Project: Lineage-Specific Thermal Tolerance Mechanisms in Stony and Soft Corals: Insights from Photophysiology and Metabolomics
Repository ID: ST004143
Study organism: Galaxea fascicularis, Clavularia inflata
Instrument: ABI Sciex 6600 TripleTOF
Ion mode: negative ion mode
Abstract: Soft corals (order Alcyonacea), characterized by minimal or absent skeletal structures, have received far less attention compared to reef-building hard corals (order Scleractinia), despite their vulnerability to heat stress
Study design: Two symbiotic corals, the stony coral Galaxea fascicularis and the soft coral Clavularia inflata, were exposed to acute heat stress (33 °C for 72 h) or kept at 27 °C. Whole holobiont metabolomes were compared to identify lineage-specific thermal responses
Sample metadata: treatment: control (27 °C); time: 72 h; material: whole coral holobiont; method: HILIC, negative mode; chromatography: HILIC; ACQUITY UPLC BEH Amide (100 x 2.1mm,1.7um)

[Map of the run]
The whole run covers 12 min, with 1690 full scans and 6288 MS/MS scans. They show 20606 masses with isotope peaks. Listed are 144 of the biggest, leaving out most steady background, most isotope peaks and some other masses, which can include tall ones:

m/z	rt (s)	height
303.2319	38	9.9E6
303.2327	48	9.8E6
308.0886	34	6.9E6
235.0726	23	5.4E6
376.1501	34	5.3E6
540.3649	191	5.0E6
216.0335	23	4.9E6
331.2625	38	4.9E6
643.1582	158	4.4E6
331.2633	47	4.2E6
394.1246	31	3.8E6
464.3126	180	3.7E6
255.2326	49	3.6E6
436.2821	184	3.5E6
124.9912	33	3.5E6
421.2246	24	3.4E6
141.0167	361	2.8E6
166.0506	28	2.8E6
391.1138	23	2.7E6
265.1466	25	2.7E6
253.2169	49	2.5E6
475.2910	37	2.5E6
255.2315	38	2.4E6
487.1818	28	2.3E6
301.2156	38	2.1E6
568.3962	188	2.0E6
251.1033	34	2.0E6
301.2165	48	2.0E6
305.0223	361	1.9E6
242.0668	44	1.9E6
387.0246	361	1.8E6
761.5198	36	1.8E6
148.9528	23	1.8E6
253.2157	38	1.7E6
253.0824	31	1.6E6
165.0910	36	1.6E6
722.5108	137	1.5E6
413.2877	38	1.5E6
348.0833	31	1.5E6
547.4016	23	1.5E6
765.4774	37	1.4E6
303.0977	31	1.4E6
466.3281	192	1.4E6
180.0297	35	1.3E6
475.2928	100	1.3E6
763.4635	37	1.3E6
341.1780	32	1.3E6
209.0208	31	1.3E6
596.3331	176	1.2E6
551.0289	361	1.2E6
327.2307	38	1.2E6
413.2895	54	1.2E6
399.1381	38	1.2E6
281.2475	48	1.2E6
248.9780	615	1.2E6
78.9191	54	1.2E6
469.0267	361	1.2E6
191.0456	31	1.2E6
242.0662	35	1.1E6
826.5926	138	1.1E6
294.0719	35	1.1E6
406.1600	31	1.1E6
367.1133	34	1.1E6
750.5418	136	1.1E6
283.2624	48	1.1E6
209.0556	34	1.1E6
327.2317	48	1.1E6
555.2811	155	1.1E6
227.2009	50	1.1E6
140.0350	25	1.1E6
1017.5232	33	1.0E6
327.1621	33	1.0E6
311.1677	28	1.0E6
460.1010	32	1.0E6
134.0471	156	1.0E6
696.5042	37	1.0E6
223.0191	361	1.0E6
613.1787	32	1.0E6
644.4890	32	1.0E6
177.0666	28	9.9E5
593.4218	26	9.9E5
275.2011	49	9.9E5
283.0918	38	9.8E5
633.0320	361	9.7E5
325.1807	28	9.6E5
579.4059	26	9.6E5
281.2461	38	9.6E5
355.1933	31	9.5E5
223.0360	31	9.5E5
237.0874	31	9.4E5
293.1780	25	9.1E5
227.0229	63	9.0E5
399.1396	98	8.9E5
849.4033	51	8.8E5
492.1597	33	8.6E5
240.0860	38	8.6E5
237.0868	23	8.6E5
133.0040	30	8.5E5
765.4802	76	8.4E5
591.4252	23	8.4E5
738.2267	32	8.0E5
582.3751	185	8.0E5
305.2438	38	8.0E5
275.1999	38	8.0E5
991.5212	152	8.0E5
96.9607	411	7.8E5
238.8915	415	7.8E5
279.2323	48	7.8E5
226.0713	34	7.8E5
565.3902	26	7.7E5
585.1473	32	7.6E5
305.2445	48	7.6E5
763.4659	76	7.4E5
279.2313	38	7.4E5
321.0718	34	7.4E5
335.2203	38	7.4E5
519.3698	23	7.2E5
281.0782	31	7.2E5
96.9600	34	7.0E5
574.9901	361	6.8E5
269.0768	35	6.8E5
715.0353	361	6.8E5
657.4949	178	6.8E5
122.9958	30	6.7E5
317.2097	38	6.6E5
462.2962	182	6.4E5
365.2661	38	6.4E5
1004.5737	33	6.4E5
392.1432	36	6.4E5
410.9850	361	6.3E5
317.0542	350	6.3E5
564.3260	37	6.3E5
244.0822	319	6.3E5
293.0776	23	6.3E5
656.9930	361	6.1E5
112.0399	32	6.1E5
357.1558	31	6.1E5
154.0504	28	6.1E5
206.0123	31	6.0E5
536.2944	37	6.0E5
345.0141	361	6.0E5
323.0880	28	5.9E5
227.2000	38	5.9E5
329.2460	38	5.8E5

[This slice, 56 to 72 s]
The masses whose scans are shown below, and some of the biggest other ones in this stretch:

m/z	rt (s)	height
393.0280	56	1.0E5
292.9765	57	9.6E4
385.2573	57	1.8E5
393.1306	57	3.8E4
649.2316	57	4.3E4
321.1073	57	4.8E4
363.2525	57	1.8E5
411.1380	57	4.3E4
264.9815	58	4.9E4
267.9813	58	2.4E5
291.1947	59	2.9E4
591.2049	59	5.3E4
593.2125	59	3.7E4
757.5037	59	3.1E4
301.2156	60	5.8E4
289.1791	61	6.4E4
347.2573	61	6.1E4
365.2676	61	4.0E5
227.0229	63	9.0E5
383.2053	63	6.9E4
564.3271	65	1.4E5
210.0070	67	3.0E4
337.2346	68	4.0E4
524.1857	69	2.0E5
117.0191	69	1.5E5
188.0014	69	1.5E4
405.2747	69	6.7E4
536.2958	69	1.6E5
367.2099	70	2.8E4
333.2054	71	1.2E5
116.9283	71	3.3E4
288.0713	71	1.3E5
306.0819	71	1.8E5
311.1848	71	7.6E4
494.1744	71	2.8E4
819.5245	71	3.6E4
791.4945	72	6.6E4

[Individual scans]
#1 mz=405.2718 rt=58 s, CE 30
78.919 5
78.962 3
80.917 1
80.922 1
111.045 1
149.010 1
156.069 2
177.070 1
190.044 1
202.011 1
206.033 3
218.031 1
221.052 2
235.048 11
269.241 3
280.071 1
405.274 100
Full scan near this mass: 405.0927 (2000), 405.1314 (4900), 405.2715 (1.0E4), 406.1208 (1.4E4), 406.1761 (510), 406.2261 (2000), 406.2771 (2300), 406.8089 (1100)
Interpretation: Ion formula probably C21H42O5P-. A better scan would help confirm this.

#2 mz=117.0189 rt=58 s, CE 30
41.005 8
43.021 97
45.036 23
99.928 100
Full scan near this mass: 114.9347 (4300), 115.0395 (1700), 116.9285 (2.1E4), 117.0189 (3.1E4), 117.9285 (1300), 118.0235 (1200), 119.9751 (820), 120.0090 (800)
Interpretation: Ion C4H5O4-, likely [M-H]- of C4H6O4; structure open. Confidence 0.99.
Structure candidates for C4H6O4 [M-H]-, most likely first:
- 2-ethoxy-2-oxoacetic acid, CCOC(=O)C(=O)O 36%
- something else 64%
Peak assignments:
- 43.021 C2H3O- (C2H2O3 lost)
- 45.036 C2H5O- (C2O3 lost)

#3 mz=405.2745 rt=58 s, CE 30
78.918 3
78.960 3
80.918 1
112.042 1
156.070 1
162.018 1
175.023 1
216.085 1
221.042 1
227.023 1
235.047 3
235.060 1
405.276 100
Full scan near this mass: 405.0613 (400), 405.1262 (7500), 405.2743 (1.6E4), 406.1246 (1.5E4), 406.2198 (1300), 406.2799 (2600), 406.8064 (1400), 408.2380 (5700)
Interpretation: Ion formula probably C21H42O5P-. A better scan would help confirm this.

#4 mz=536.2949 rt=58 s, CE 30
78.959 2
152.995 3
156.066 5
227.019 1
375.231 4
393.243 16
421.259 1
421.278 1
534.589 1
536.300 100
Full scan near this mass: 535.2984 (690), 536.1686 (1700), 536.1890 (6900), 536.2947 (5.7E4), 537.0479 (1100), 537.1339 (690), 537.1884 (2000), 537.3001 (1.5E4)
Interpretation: Ion C25H47NO9P-, likely [M-H]- of C25H48NO9P; structure open. Confidence 0.85.
Peak assignments:
- 78.959 O3P-
- 152.995 C3H6O5P-
- 156.066 C7H10NO3-
- 375.231 C19H36O5P-
- 393.243 C19H38O6P-
- 421.259 C24H37O6-
- 536.300 C25H47NO9P- (precursor)

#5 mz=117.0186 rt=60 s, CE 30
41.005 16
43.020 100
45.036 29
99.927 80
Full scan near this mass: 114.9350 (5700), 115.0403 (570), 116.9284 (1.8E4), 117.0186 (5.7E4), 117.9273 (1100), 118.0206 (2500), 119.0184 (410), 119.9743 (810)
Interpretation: Ion C4H5O4-, likely [M-H]- of C4H6O4; structure open. Confidence 0.99.
Structure candidates for C4H6O4 [M-H]-, most likely first:
- 2-ethoxy-2-oxoacetic acid, CCOC(=O)C(=O)O 36%
- something else 64%
Peak assignments:
- 41.005 C2HO- (C2H4O3 lost)
- 43.020 C2H3O- (C2H2O3 lost)
- 45.036 C2H5O- (C2O3 lost)

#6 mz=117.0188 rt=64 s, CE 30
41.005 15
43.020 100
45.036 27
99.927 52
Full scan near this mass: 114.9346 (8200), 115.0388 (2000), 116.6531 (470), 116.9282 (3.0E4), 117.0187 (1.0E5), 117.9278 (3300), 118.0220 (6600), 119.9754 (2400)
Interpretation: Ion C4H5O4-, likely [M-H]- of C4H6O4; structure open. Confidence 0.99.
Structure candidates for C4H6O4 [M-H]-, most likely first:
- 2-ethoxy-2-oxoacetic acid, CCOC(=O)C(=O)O 36%
- something else 64%
Peak assignments:
- 43.020 C2H3O- (C2H2O3 lost)
- 45.036 C2H5O- (C2O3 lost)

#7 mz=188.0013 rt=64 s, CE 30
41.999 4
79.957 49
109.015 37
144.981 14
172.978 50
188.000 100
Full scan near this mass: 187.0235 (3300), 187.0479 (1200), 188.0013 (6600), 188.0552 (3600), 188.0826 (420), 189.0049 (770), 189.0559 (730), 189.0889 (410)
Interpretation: Ion C6H6NO4S-, likely [M-H]- of C6H7NO4S; structure open. Confidence 1.00.
Structure candidates for C6H7NO4S [M-H]-, most likely first:
- 5-methoxypyridine-3-sulfonic acid, COc1cncc(S(=O)(=O)O)c1 22%
- 6-methoxypyridine-3-sulfonic acid, COc1ccc(S(=O)(=O)O)cn1 17%
- something else 61%
Peak assignments:
- 41.999 CNO-
- 188.000 C6H6NO4S- (precursor)

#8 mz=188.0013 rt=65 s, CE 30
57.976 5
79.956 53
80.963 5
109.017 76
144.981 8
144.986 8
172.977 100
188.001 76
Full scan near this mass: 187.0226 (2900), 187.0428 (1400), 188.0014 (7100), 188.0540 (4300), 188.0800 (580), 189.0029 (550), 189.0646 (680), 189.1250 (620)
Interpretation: Ion C6H6NO4S-, likely [M-H]- of C6H7NO4S; structure open. Confidence 1.00.
Structure candidates for C6H7NO4S [M-H]-, most likely first:
- 5-methoxypyridine-3-sulfonic acid, COc1cncc(S(=O)(=O)O)c1 22%
- 6-methoxypyridine-3-sulfonic acid, COc1ccc(S(=O)(=O)O)cn1 17%
- something else 61%
Peak assignments:
- 57.976 CNS-
- 188.001 C6H6NO4S- (precursor)

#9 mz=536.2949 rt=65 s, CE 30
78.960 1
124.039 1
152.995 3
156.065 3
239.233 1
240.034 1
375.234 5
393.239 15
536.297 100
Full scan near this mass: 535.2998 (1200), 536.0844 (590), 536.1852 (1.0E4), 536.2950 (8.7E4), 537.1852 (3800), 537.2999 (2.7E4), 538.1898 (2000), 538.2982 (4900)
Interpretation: Ion C25H47NO9P-, likely [M-H]- of C25H48NO9P; structure open. Confidence 0.85.
Peak assignments:
- 78.960 O3P-
- 152.995 C3H6O5P-
- 156.065 C7H10NO3-
- 393.239 C19H38O6P-
- 536.297 C25H47NO9P- (precursor)

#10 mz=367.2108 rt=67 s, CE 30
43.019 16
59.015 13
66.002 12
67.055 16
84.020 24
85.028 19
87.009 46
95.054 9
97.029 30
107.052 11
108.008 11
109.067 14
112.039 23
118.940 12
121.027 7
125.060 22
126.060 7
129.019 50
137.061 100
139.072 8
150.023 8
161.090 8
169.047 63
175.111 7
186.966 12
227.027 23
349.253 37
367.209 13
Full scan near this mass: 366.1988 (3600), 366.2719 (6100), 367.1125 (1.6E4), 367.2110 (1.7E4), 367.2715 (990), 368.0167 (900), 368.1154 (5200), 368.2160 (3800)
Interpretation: Ion formula probably C20H31O6-. Confidence 0.60. The spectrum may be mixed.
Peak assignments:
- 43.019 C2H3O-
- 59.015 C2H3O2-
- 67.055 C5H7-
- 85.028 C4H5O2-
- 87.009 C3H3O3-
- 97.029 C5H5O2-
- 109.067 C7H9O-
- 125.060 C7H9O2-
- 129.019 C5H5O4-
- 137.061 C8H9O2-
- 175.111 C12H15O-
- 367.209 C20H31O6- (precursor)

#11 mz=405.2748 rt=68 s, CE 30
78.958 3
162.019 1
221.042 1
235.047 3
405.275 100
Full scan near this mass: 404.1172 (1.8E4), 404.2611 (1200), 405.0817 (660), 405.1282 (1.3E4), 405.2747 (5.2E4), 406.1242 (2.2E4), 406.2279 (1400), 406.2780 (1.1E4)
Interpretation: Ion formula probably C21H42O5P-. A better scan would help confirm this.

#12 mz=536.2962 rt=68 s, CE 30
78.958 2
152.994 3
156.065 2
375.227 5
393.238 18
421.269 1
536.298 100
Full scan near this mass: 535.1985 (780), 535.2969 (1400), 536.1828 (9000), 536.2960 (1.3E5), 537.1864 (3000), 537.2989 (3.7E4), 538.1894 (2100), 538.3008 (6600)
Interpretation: Ion C25H47NO9P-, likely [M-H]- of C25H48NO9P; structure open. Confidence 0.85.
Peak assignments:
- 78.958 O3P-
- 152.994 C3H6O5P-
- 156.065 C7H10NO3-
- 393.238 C19H38O6P-
- 421.269 C21H42O6P-
- 536.298 C25H47NO9P- (precursor)

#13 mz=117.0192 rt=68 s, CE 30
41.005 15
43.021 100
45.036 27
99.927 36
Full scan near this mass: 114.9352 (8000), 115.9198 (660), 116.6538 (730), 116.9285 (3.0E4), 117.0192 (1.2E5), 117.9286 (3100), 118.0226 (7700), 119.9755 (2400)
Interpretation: Ion C4H5O4-, likely [M-H]- of C4H6O4; structure open. Confidence 0.99.
Structure candidates for C4H6O4 [M-H]-, most likely first:
- 2-ethoxy-2-oxoacetic acid, CCOC(=O)C(=O)O 36%
- something else 64%
Peak assignments:
- 41.005 C2HO- (C2H4O3 lost)
- 43.021 C2H3O- (C2H2O3 lost)
- 45.036 C2H5O- (C2O3 lost)

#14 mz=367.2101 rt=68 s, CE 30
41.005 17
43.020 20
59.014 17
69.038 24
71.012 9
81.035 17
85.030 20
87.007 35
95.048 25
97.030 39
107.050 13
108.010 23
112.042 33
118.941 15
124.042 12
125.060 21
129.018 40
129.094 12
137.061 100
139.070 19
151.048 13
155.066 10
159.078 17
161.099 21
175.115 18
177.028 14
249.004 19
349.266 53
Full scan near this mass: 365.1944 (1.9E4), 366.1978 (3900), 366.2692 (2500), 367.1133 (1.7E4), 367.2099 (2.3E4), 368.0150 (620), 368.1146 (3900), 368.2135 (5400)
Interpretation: Ion C20H31O6-, likely [M-H]- of C20H32O6; structure open. A better scan would help confirm this. Confidence 0.86.
Peak assignments:
- 41.005 C2HO-
- 43.020 C2H3O-
- 59.014 C2H3O2-
- 81.035 C5H5O-
- 85.030 C4H5O2-
- 87.007 C3H3O3-
- 97.030 C5H5O2-
- 107.050 C7H7O-
- 125.060 C7H9O2-
- 129.018 C5H5O4-
- 129.094 C7H13O2-
- 137.061 C8H9O2-

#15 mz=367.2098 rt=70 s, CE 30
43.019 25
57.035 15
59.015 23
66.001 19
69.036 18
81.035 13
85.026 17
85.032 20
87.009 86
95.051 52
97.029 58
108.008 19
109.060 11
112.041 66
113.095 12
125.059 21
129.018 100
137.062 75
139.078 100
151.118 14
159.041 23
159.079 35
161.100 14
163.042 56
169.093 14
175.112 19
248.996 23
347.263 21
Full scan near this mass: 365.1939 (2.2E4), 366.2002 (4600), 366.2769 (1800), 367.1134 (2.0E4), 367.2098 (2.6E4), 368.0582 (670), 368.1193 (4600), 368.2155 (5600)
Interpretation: Ion C20H31O6-, likely [M-H]- of C20H32O6; structure open. A better scan would help confirm this. Confidence 0.86.
Peak assignments:
- 43.019 C2H3O-
- 57.035 C3H5O-
- 59.015 C2H3O2-
- 81.035 C5H5O-
- 87.009 C3H3O3-
- 95.051 C6H7O-
- 97.029 C5H5O2-
- 125.059 C7H9O2-
- 129.018 C5H5O4-
- 137.062 C8H9O2-
- 163.042 C9H7O3-
- 175.112 C12H15O-

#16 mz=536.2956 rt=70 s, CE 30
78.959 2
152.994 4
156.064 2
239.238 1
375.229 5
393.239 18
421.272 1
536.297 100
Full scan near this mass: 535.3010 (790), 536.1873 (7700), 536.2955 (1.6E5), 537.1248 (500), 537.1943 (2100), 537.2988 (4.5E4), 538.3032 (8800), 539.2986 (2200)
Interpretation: Ion C25H47NO9P-, likely [M-H]- of C25H48NO9P; structure open. Confidence 0.85.
Peak assignments:
- 78.959 O3P-
- 152.994 C3H6O5P-
- 156.064 C7H10NO3-
- 375.229 C19H36O5P-
- 393.239 C19H38O6P-
- 421.272 C21H42O6P-
- 536.297 C25H47NO9P- (precursor)

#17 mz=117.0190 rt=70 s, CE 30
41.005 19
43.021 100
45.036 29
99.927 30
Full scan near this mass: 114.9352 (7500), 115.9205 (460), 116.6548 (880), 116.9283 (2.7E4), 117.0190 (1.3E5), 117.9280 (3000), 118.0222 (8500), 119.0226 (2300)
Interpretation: Ion C4H5O4-, likely [M-H]- of C4H6O4; structure open. Confidence 0.99.
Structure candidates for C4H6O4 [M-H]-, most likely first:
- 2-ethoxy-2-oxoacetic acid, CCOC(=O)C(=O)O 36%
- something else 64%
Peak assignments:
- 41.005 C2HO- (C2H4O3 lost)
- 43.021 C2H3O- (C2H2O3 lost)
- 45.036 C2H5O- (C2O3 lost)

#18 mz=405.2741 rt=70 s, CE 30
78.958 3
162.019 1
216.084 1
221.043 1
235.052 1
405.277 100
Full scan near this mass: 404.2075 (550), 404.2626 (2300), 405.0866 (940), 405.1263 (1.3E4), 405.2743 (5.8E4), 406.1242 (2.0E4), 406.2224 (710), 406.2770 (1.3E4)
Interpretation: Ion formula probably C21H42O5P-. A better scan would help confirm this. Confidence 0.76.
Peak assignments:
- 78.958 O3P-
- 405.277 C21H42O5P- (precursor)

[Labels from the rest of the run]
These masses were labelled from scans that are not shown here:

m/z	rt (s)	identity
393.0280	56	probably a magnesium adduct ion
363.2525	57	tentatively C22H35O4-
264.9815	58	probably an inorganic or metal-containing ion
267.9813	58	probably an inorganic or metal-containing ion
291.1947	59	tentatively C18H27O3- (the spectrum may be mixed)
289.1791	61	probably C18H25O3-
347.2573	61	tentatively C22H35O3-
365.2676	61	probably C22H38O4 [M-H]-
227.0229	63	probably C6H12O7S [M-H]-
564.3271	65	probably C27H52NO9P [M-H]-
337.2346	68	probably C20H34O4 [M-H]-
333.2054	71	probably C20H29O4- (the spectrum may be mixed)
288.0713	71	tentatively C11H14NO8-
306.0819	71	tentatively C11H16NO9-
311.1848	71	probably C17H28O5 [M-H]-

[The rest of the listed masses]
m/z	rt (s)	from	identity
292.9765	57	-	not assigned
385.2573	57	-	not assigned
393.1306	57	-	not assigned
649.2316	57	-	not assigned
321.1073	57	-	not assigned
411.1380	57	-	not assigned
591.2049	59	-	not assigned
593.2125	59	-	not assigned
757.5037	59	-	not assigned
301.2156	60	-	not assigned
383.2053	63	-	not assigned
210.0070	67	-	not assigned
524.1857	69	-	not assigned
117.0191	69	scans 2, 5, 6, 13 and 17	probably C4H6O4 [M-H]-
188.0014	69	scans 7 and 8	probably C6H7NO4S [M-H]-
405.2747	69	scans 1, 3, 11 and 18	tentatively C21H42O5P-
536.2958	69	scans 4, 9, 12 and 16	probably C25H48NO9P [M-H]-
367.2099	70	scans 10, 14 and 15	probably C20H32O6 [M-H]-
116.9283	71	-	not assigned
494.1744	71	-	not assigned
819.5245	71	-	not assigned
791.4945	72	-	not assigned